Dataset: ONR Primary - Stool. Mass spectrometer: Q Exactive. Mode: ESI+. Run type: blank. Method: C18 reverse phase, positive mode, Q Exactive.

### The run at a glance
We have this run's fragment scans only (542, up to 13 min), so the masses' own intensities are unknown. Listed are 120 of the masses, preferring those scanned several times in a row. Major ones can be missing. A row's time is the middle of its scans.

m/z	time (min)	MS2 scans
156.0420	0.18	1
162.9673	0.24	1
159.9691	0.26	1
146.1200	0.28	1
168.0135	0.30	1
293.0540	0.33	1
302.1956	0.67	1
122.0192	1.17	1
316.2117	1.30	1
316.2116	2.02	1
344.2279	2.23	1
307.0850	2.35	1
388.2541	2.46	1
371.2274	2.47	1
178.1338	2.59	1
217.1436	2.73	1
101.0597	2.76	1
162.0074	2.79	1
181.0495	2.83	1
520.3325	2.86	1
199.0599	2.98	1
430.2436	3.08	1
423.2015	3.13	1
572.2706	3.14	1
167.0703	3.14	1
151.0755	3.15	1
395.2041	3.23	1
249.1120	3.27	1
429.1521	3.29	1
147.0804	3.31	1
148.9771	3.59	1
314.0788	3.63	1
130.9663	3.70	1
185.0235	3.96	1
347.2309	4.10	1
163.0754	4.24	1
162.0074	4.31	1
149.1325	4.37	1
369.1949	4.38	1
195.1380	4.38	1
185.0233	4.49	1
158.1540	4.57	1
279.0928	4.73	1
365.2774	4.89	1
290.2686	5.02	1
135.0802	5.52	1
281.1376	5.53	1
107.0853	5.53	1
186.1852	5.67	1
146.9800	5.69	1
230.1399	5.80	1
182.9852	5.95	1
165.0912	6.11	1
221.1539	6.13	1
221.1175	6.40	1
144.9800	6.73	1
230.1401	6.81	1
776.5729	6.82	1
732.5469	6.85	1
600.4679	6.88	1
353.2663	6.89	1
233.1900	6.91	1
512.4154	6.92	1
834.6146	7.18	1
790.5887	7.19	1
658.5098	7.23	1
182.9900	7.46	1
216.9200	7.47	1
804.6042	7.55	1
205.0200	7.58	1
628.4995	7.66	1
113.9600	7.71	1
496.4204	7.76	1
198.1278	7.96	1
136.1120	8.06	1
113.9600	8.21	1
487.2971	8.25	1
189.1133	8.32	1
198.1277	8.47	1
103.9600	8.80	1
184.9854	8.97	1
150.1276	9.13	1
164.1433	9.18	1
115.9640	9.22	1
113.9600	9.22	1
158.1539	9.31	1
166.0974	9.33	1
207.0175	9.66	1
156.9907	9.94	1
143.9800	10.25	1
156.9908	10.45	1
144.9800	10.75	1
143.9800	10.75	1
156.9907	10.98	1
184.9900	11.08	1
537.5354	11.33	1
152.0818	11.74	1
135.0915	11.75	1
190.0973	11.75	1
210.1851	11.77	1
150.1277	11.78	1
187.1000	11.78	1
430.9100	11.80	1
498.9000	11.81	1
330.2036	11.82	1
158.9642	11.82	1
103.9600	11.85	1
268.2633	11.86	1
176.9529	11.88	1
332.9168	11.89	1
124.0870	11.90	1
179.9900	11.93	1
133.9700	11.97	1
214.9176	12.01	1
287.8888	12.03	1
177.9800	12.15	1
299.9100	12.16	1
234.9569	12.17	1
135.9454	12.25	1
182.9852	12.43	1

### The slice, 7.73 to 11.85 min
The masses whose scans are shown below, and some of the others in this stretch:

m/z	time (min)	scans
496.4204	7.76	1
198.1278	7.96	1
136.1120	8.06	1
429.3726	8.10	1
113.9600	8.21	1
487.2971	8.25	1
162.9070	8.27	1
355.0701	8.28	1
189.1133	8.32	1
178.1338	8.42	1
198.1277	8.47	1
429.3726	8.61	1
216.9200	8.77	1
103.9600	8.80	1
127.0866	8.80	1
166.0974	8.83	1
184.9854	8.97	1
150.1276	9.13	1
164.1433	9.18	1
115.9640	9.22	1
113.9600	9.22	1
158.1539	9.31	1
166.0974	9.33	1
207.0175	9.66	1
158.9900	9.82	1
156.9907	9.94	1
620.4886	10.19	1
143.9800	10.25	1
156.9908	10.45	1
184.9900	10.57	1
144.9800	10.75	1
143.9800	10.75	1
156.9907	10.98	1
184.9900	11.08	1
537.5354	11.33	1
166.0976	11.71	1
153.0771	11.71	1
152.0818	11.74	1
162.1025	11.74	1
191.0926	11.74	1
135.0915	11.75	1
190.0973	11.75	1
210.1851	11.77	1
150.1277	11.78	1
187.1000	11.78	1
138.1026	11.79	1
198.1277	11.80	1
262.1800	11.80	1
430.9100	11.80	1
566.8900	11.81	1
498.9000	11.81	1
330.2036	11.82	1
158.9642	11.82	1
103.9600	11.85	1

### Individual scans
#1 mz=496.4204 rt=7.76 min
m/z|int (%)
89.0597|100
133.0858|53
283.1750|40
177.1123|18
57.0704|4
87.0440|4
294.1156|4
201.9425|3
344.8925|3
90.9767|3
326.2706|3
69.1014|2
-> Ion C26H58NO7+, likely [M+NH4]+ of C26H54O7; structure open. Class: Organooxygen compounds.
Fragment ions:
- 57.0704 C4H9+
- 283.1750 C12H27O7+

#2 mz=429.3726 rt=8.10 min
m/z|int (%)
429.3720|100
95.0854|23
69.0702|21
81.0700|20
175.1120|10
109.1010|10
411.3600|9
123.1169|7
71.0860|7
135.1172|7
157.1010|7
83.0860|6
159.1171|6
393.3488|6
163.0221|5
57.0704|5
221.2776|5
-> Composition C29H49O2+; not identified further.
Fragment ions:
- 57.0704 C4H9+
- 69.0702 C5H9+
- 71.0860 C5H11+
- 81.0700 C6H9+
- 83.0860 C6H11+
- 95.0854 C7H11+
- 109.1010 C8H13+
- 123.1169 C9H15+
- 135.1172 C10H15+
- 157.1010 C12H13+
- 159.1171 C12H15+
- 175.1120 C12H15O+
- 429.3720 precursor

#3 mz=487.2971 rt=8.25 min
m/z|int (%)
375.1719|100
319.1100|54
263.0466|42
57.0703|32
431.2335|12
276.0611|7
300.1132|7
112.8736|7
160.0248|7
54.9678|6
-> [M+H]+ of C29H43O4P; best candidate, uncertain: CC(C)(C)c1cc2c(c(C(C)(C)C)c1)OP(=O)(O)Oc1c(cc(C(C)(C)C)cc1C(C)(C)C)C2.
Fragment ions:
- 57.0703 C4H9+
- 263.0466 C13H12O4P+
- 319.1100 C17H20O4P+
- 375.1719 C21H28O4P+
- 431.2335 C25H36O4P+
Chance of each structure for C29H43O4P [M+H]+:
- CC(C)(C)c1cc2c(c(C(C)(C)C)c1)OP(=O)(O)Oc1c(cc(C(C)(C)C)cc1C(C)(C)C)C2 53%
- CC(C)(C)c1ccc2c(C(C)(C)C)c1Cc1c(C(C)(C)C)ccc(c1C(C)(C)C)OP(=O)(O)O2 4%
- COP1(=O)Oc2c(cc(C(C)(C)C)cc2C(C)(C)C)-c2cc(C(C)(C)C)cc(C(C)(C)C)c2O1 4%
- CC(C)(C)c1cc2c(c(C(C)(C)C)c1)Cc1c(cc(C(C)(C)C)cc1C(C)(C)C)OP(=O)(O)O2 4%
- other 35%

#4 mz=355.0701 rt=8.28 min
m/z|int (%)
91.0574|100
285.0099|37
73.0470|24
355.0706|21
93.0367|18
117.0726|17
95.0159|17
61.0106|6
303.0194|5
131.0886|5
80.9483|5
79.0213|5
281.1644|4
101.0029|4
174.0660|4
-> Reads as siloxane background ion. A better scan would help confirm this.

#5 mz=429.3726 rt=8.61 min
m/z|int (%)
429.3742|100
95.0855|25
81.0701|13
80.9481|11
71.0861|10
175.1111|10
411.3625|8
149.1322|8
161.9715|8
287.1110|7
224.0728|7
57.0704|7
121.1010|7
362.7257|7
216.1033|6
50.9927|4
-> Composition C29H49O2+; not identified further.
Fragment ions:
- 57.0704 C4H9+
- 71.0861 C5H11+
- 81.0701 C6H9+
- 95.0855 C7H11+
- 121.1010 C9H13+
- 149.1322 C11H17+
- 175.1111 C12H15O+
- 411.3625 C29H47O+
- 429.3742 precursor

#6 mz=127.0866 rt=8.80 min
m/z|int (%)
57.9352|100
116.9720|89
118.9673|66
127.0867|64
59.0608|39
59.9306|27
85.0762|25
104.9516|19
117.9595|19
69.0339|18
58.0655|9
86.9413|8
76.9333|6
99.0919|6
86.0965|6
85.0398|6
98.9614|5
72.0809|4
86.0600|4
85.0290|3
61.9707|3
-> Ion C6H11N2O+, likely [M+H]+ of C6H10N2O; structure open. Much of the strong signal is not assigned to this ion.

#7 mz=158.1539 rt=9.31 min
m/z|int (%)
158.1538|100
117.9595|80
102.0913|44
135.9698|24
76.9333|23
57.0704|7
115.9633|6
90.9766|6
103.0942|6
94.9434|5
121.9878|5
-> Ion C9H20NO+, likely [M+H]+ of C9H19NO; structure open.

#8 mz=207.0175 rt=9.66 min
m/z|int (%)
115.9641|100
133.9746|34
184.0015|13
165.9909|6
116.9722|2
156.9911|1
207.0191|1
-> Reads as inorganic or metal-containing ion.

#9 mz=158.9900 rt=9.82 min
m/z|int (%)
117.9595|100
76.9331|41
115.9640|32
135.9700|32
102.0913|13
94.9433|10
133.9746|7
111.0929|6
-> Reads as inorganic or metal-containing ion.

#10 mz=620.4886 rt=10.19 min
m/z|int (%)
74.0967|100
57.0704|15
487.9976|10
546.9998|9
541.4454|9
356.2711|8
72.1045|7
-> Candidate ion formulas, none certain: C37H66NO6+, score 0.26.

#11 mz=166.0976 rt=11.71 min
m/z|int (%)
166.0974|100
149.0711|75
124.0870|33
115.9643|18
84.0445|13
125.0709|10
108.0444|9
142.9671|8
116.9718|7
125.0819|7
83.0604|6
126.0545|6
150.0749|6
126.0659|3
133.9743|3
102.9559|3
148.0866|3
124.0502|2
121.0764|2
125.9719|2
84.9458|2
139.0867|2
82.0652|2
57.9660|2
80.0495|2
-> Composition C8H12N3O+; not identified further.
Fragment ions:
- 83.0604 C4H7N2+
- 84.0445 C4H6NO+
- 108.0444 C6H6NO+
- 124.0870 C6H10N3+
- 125.0709 C6H9N2O+
- 126.0659 C5H8N3O+
- 149.0711 C8H9N2O+
- 166.0974 precursor

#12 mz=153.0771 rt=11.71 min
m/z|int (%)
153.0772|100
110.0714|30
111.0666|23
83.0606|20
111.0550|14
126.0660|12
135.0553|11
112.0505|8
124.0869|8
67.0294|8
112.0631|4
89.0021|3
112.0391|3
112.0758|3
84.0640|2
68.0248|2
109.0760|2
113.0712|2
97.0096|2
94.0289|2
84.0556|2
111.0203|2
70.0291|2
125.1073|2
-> Composition C6H9N4O+; not identified further.
Fragment ions:
- 67.0294 C3H3N2+
- 70.0291 C3H4NO+
- 83.0606 C4H7N2+
- 84.0556 C3H6N3+
- 94.0289 C5H4NO+
- 110.0714 C5H8N3+
- 111.0550 C5H7N2O+
- 111.0666 C4H7N4+
- 112.0505 C4H6N3O+
- 113.0712 C5H9N2O+
- 126.0660 C5H8N3O+
- 153.0772 precursor

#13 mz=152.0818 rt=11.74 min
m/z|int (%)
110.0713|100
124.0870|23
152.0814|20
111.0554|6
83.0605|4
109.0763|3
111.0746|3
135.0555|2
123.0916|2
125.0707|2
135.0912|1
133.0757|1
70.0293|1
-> Composition C7H10N3O+; not identified further.
Fragment ions:
- 83.0605 C4H7N2+
- 110.0713 C5H8N3+
- 111.0554 C5H7N2O+
- 124.0870 C6H10N3+
- 152.0814 precursor

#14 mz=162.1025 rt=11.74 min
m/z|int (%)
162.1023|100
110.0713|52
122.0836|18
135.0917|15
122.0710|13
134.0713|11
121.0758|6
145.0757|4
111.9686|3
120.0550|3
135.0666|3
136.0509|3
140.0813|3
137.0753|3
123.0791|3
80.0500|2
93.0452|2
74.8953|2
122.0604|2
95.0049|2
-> Ion C9H12N3+, likely [M+H]+ of C9H11N3; structure open.
Fragment ions:
- 80.0500 C5H6N+
- 93.0452 C5H5N2+
- 110.0713 C5H8N3+
- 120.0550 C6H6N3+
- 121.0758 C7H9N2+
- 122.0710 C6H8N3+
- 122.0836 C7H10N2+•
- 134.0713 C7H8N3+
- 135.0917 C8H11N2+
- 145.0757 C9H9N2+
- 162.1023 precursor

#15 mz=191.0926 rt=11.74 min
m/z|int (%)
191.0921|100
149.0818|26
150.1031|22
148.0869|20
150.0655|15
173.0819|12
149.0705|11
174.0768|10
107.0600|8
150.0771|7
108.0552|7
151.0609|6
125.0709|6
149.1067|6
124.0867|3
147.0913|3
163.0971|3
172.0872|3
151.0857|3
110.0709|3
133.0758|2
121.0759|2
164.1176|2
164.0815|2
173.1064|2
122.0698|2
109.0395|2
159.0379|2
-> Composition C9H11N4O+; not identified further.
Fragment ions:
- 107.0600 C6H7N2+
- 108.0552 C5H6N3+
- 109.0395 C5H5N2O+
- 110.0709 C5H8N3+
- 121.0759 C7H9N2+
- 124.0867 C6H10N3+
- 125.0709 C6H9N2O+
- 133.0758 C8H9N2+
- 148.0869 C8H10N3+
- 149.0705 C8H9N2O+
- 149.0818 C7H9N4+
- 150.0655 C7H8N3O+
- 151.0609 C6H7N4O+
- 151.0857 C8H11N2O+
- 163.0971 C8H11N4+
- 164.0815 C8H10N3O+
- 173.0819 C9H9N4+
- 191.0921 precursor

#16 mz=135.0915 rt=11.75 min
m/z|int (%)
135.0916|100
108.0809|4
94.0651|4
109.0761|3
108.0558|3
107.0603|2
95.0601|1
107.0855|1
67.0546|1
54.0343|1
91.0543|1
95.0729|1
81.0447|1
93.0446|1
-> Composition C8H11N2+; not identified further.
Fragment ions:
- 54.0343 C3H4N+
- 67.0546 C5H7+
- 81.0447 C4H5N2+
- 91.0543 C7H7+
- 93.0446 C5H5N2+
- 94.0651 C6H8N+
- 95.0601 C5H7N2+
- 107.0603 C6H7N2+
- 108.0809 C7H10N+
- 109.0761 C6H9N2+
- 135.0916 precursor

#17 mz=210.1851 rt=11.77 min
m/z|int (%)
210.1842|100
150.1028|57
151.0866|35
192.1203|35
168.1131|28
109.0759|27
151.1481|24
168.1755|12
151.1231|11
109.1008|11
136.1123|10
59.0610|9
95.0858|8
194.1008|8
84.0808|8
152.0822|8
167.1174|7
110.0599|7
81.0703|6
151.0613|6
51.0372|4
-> Tentative composition C13H24NO+. A better scan would help confirm this.

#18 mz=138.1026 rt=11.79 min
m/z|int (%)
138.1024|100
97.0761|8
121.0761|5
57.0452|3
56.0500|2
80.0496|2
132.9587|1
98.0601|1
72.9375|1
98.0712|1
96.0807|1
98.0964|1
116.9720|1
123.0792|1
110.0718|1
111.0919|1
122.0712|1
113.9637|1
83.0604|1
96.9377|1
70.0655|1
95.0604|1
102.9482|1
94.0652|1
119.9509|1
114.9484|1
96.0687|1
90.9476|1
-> Composition C7H12N3+; not identified further.
Fragment ions:
- 56.0500 C3H6N+
- 57.0452 C2H5N2+
- 70.0655 C4H8N+
- 80.0496 C5H6N+
- 83.0604 C4H7N2+
- 94.0652 C6H8N+
- 95.0604 C5H7N2+
- 96.0807 C6H10N+
- 97.0761 C5H9N2+
- 98.0712 C4H8N3+
- 98.0964 C6H12N+
- 110.0718 C5H8N3+
- 111.0919 C6H11N2+
- 121.0761 C7H9N2+
- 122.0712 C6H8N3+
- 138.1024 precursor

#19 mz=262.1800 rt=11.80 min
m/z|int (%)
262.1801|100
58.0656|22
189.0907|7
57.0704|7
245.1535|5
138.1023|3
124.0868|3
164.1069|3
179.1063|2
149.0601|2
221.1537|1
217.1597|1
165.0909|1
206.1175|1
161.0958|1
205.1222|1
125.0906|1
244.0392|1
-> Composition C16H24NO2+; not identified further.
Fragment ions:
- 57.0704 C4H9+
- 58.0656 C3H8N+
- 149.0601 C9H9O2+
- 164.1069 C10H14NO+
- 165.0909 C10H13O2+
- 179.1063 C11H15O2+
- 189.0907 C12H13O2+
- 206.1175 C12H16NO2+
- 221.1537 C14H21O2+
- 245.1535 C16H21O2+
- 262.1801 precursor

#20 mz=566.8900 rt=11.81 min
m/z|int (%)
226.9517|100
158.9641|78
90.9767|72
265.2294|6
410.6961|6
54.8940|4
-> Reads as salt cluster ion.

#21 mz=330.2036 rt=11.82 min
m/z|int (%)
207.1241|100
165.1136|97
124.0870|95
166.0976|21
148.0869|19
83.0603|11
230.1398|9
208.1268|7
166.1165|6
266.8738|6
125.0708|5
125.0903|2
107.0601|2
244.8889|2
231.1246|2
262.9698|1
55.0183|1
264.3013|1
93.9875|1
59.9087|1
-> No confident match or formula.

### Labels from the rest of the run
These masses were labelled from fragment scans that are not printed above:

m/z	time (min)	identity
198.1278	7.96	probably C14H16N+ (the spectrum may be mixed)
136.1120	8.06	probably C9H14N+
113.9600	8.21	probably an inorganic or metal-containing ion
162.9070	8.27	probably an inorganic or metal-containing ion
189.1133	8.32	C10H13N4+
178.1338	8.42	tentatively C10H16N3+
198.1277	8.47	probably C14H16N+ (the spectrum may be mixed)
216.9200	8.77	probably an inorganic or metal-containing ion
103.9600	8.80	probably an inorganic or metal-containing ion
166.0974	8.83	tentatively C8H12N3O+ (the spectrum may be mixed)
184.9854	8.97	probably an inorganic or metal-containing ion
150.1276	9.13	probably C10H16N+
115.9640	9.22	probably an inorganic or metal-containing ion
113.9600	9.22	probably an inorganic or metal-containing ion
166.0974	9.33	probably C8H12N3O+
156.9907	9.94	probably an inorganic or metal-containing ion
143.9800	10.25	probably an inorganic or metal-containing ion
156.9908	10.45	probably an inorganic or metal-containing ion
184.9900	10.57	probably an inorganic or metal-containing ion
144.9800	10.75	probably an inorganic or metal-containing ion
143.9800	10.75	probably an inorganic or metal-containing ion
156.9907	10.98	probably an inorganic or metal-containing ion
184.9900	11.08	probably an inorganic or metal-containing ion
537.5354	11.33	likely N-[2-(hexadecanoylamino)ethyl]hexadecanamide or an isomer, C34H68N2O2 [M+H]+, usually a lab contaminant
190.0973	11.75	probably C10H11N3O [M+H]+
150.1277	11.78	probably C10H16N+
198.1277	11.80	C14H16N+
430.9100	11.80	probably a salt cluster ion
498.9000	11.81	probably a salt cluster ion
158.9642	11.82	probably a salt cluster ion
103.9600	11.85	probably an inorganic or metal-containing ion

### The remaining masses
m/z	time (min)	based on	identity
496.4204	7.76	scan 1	probably C26H54O7 [M+NH4]+, in a PEG-type series, so probably a contaminant
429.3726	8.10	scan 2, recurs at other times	C29H49O2+ (perhaps background, or a peak's tail)
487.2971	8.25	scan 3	tentatively CC(C)(C)c1cc2c(c(C(C)(C)C)c1)OP(=O)(O)Oc1c(cc(C(C)(C)C)cc1C(C)(C)C)C2, C29H43O4P [M+H]+, usually a lab contaminant
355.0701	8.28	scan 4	probably a siloxane background ion
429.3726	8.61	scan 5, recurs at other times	C29H49O2+ (perhaps background, or a peak's tail)
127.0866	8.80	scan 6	probably C6H10N2O [M+H]+ (the spectrum may be mixed)
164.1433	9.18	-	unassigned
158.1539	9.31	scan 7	probably C9H19NO [M+H]+
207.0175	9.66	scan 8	probably an inorganic or metal-containing ion
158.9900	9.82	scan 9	probably an inorganic or metal-containing ion
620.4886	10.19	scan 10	unassigned
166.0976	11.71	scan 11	C8H12N3O+
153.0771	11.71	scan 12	C6H9N4O+
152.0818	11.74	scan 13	C7H10N3O+
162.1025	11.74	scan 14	probably C9H11N3 [M+H]+
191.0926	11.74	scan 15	C9H11N4O+
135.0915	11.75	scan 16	C8H11N2+
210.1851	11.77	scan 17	tentatively C13H24NO+
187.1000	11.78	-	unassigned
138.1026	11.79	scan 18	C7H12N3+
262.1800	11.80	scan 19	C16H24NO2+
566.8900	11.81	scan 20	probably a salt cluster ion
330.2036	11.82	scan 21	unassigned